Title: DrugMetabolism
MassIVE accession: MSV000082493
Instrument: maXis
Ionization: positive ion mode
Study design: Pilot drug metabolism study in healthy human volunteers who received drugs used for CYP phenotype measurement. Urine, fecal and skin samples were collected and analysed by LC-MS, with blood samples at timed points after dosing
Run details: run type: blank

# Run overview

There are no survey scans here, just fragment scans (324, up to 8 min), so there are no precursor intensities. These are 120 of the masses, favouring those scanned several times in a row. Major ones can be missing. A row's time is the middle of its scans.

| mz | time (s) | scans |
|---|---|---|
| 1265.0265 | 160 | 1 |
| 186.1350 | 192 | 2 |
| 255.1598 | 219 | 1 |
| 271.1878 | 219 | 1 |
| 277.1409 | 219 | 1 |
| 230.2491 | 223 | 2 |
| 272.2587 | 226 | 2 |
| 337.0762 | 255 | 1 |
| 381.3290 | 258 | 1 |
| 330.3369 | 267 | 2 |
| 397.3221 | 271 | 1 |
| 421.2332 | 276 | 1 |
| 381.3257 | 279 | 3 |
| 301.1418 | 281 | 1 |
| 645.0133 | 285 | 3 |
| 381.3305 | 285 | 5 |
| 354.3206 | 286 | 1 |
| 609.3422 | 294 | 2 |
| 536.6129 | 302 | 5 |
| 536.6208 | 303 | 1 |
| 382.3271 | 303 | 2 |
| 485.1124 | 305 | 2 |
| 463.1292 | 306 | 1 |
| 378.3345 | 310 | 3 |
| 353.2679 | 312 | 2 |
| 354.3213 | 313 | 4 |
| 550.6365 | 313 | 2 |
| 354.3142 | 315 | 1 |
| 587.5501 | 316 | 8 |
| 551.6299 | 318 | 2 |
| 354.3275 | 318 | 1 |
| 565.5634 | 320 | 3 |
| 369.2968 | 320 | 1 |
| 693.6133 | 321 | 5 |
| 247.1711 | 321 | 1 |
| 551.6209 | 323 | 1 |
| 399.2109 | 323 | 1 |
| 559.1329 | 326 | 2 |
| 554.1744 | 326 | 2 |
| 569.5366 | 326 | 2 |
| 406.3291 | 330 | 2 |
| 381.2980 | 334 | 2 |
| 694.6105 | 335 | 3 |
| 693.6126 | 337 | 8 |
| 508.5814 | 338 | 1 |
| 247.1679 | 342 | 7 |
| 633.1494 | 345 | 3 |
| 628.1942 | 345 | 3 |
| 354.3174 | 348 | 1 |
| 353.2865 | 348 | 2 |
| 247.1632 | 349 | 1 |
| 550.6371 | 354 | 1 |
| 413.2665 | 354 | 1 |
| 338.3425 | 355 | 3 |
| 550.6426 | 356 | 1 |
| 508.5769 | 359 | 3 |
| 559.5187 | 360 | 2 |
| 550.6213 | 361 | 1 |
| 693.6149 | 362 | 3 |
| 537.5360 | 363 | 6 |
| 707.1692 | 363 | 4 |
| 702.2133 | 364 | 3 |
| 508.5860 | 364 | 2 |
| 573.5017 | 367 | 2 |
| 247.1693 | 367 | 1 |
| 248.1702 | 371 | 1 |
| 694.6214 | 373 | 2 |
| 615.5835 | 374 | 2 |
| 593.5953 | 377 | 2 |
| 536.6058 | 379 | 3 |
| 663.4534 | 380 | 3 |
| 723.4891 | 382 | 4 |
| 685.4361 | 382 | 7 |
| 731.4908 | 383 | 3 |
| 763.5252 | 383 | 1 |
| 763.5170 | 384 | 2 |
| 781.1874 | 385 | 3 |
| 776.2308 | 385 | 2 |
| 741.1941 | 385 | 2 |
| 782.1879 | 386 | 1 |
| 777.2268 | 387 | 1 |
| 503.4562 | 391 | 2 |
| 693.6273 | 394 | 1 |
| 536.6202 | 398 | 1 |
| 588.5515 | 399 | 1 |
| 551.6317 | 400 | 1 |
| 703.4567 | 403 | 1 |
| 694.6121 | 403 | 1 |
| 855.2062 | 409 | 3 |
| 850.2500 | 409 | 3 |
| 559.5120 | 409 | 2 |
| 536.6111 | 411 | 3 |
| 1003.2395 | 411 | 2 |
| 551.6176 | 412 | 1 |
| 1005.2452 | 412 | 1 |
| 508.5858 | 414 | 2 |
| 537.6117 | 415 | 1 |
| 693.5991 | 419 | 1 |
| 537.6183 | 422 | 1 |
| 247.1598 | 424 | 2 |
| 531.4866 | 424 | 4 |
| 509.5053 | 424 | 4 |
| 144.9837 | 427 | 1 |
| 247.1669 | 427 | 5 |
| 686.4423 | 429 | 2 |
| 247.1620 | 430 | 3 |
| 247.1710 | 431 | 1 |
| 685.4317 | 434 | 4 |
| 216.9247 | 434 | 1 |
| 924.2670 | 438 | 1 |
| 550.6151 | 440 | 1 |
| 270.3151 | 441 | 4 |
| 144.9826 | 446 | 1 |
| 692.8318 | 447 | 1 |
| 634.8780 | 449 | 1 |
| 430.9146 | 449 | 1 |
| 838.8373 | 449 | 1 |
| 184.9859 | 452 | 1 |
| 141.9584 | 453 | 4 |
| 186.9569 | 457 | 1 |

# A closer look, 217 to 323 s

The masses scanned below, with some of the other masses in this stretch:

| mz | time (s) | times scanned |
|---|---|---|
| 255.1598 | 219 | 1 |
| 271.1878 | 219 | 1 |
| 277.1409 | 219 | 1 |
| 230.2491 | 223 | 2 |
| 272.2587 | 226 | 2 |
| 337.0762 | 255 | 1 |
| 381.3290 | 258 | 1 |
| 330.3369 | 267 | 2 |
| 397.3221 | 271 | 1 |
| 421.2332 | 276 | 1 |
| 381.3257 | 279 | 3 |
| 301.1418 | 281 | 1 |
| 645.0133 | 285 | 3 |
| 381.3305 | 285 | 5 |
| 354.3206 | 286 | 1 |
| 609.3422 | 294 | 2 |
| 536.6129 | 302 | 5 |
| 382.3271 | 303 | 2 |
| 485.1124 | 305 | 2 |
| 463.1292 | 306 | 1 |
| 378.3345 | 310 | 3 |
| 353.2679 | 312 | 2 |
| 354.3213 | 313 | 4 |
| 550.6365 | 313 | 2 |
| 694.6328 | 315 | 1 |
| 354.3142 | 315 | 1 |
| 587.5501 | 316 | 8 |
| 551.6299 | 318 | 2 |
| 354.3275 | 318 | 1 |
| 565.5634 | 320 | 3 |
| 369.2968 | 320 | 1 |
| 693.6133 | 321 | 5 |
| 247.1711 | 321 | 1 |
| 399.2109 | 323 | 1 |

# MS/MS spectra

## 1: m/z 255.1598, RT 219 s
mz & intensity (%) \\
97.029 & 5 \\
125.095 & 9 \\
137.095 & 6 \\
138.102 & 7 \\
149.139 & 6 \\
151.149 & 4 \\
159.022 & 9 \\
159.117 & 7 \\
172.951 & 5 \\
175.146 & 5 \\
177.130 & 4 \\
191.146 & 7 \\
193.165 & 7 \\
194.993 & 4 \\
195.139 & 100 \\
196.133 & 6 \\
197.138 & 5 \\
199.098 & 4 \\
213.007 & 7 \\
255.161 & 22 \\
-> Ion C14H23O4+, likely [M+H]+ of C14H22O4; structure open. A better scan would help confirm this. (p = 0.85).
Annotated peaks:
  255.161 precursor
  195.139 C12H19O2+
  175.146 C13H19+
  159.117 C12H15+
  151.149 C11H19+
  137.095 C9H13O+
  125.095 C8H13O+
  97.029 C5H5O2+

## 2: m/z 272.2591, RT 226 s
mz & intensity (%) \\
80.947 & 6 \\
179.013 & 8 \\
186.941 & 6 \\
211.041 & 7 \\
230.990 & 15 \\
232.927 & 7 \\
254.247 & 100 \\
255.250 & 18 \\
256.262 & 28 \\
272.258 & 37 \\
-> Ion formula probably C16H34NO2+. (p = 0.85).
Ranked candidates for C16H33NO2 [M+H]+:
  17% 3-dehydrohexadecasphinganine, CCCCCCCCCCCCCC(=O)C(N)CO
  83% none of these
Annotated peaks:
  272.258 precursor
  254.247 C16H32NO+

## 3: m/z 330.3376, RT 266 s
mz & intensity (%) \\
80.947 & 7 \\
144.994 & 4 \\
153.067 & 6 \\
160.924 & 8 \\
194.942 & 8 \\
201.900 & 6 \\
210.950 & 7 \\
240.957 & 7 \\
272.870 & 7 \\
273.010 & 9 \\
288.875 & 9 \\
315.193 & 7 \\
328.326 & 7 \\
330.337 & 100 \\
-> Ion formula probably C20H44NO2+. A better scan would help confirm this.

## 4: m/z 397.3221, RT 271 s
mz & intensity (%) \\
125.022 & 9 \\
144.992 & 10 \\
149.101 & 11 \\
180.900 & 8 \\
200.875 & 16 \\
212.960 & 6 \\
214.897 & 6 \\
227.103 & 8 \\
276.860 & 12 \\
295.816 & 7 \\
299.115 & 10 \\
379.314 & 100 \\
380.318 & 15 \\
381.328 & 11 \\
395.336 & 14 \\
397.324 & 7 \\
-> Candidate ion formulas, none certain: C24H46O2P+, score 0.09. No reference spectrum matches.

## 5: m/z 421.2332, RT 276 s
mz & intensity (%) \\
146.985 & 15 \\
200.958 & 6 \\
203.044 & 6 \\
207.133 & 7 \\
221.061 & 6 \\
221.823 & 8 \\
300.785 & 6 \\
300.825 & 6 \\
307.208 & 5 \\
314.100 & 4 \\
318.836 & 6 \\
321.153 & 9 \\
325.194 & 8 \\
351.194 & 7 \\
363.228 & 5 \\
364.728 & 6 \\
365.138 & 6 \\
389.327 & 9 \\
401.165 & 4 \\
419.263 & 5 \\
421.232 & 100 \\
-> Ion formula C18H39NaO7P+; adduct and structure open. A better scan would help confirm this.

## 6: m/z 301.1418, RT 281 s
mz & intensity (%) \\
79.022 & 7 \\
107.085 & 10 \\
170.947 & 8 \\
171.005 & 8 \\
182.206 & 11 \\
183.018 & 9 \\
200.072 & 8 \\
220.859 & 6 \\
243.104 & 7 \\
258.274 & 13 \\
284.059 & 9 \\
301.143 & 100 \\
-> Ion formula probably C16H22NaO4+. A better scan would help confirm this.

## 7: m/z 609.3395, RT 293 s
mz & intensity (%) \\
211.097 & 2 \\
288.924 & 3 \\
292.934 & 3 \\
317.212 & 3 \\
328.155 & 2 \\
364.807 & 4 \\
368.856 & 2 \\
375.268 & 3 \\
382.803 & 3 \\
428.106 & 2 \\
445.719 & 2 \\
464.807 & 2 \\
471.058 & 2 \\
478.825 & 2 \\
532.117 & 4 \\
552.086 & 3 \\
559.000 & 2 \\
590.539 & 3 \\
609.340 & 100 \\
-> Ion formula C34H50NaO8+; adduct and structure open. Another ion of the same compound would help confirm this.

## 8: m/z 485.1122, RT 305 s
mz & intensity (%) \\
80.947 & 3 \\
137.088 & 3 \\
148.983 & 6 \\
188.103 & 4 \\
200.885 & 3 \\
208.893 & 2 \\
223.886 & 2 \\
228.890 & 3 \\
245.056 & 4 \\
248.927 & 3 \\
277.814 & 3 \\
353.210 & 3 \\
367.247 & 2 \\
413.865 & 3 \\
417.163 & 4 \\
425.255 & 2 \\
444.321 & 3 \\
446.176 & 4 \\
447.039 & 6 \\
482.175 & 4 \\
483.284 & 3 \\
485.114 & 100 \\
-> Ion formula probably C23H21F3N2NaO3S+. Another ion of the same compound would help confirm this.

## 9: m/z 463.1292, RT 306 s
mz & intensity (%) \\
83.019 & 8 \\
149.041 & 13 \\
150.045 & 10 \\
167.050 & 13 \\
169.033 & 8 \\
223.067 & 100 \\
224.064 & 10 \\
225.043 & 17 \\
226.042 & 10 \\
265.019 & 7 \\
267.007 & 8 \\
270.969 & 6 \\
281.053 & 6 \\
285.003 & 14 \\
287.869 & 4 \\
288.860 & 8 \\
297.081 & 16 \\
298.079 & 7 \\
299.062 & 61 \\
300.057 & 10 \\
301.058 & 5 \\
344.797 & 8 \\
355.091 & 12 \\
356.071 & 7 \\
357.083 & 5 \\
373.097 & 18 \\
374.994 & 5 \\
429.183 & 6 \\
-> Reads as siloxane background ion. (p = 0.86)

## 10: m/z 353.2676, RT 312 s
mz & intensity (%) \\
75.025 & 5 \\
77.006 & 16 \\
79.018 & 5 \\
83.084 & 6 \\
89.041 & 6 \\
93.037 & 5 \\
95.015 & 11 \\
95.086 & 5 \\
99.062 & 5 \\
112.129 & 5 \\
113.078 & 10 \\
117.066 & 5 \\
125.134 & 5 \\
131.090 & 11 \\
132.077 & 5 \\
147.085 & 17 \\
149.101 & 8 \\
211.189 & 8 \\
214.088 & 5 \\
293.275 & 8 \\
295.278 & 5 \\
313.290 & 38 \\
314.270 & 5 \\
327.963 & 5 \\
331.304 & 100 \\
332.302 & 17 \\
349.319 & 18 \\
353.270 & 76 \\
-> No formula scored well. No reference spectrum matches.

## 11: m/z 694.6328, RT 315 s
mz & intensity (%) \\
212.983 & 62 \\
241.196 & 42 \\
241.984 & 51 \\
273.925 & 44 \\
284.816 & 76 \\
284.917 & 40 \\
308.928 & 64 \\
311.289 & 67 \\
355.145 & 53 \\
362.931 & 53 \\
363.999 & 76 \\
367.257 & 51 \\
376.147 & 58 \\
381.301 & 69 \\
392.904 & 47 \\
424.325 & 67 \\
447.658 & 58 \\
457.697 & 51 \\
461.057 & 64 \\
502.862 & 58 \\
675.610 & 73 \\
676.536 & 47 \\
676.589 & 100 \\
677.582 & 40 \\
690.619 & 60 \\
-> Ion formula probably C43H84NO5+.

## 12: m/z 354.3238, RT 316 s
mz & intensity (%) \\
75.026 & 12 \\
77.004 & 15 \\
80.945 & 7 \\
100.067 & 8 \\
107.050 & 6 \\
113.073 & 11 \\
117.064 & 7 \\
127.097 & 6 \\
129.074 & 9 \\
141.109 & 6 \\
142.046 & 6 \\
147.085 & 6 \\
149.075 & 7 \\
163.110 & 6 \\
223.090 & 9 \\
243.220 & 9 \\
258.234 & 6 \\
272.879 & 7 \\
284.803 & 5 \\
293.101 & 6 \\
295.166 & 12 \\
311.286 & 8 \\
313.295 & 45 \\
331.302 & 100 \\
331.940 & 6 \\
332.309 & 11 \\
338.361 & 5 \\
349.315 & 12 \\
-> No formula scored well. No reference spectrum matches.

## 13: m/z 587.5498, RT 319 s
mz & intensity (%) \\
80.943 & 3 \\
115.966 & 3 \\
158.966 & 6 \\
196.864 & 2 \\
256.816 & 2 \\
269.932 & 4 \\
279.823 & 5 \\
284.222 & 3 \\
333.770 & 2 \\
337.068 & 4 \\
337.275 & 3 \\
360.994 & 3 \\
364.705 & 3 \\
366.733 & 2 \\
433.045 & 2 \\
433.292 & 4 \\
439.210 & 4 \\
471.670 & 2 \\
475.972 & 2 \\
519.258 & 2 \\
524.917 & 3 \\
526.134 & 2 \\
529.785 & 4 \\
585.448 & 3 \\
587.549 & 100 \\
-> Ion formula probably C36H72N2NaO2+. Another ion of the same compound would help confirm this.

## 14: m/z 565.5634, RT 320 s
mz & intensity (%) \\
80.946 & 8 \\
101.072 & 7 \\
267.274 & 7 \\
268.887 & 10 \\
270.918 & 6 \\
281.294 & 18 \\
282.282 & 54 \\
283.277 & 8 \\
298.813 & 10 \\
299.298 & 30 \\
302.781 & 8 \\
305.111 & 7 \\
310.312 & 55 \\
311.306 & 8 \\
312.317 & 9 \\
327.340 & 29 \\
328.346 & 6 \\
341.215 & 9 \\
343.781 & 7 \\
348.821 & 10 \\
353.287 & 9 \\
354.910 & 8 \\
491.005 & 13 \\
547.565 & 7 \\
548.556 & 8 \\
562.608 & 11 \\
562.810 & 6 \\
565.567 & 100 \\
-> Ion formula probably C36H73N2O2+.

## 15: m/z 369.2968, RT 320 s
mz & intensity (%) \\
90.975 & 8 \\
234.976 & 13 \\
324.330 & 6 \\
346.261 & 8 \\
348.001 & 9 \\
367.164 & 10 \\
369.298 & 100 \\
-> Ion formula probably C20H42NaO4+. Another ion of the same compound would help confirm this.

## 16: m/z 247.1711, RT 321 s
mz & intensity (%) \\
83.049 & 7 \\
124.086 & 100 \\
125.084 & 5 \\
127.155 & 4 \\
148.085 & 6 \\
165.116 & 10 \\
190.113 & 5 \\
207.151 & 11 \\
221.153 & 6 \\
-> Ion formula probably C16H23O2+. A better scan would help confirm this. (p = 0.86).
Annotated peaks:
  221.153 C14H21O2+
  83.049 C5H7O+

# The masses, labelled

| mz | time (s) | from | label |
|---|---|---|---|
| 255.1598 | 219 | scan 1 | probably C14H22O4 [M+H]+ |
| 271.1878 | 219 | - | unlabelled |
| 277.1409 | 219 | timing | probably [M+Na]+ of the molecule that gives 255.1598 (C14H22O4) |
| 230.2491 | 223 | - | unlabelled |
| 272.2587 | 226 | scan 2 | tentatively C16H34NO2+ |
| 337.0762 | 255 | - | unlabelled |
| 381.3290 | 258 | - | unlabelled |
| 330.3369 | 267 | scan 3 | tentatively C20H44NO2+ |
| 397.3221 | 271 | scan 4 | unlabelled |
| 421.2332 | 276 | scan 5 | probably C18H39NaO7P+ |
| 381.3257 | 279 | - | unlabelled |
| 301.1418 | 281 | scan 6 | tentatively C16H22NaO4+ |
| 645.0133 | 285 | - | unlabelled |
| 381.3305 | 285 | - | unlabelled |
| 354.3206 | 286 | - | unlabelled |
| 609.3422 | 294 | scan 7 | probably C34H50NaO8+ |
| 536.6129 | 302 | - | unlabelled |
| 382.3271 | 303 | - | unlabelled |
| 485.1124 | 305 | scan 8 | tentatively C23H21F3N2NaO3S+ |
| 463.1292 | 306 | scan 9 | probably a siloxane background ion |
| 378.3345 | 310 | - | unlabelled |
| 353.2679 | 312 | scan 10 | unlabelled |
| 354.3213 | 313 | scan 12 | unlabelled |
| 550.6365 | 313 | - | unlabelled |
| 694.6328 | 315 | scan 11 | tentatively C43H84NO5+ |
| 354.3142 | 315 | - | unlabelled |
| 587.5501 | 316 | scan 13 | tentatively C36H72N2NaO2+ |
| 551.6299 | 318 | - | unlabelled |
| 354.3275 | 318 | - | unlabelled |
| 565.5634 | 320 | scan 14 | tentatively C36H73N2O2+ |
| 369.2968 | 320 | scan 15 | tentatively C20H42NaO4+ |
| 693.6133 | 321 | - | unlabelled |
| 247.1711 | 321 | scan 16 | tentatively C16H23O2+ |
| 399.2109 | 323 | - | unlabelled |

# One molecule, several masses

- At 219 s, 2 masses probably come from one molecule, C14H22O4: 255.1598 [M+H]+ and 277.1409 [M+Na]+.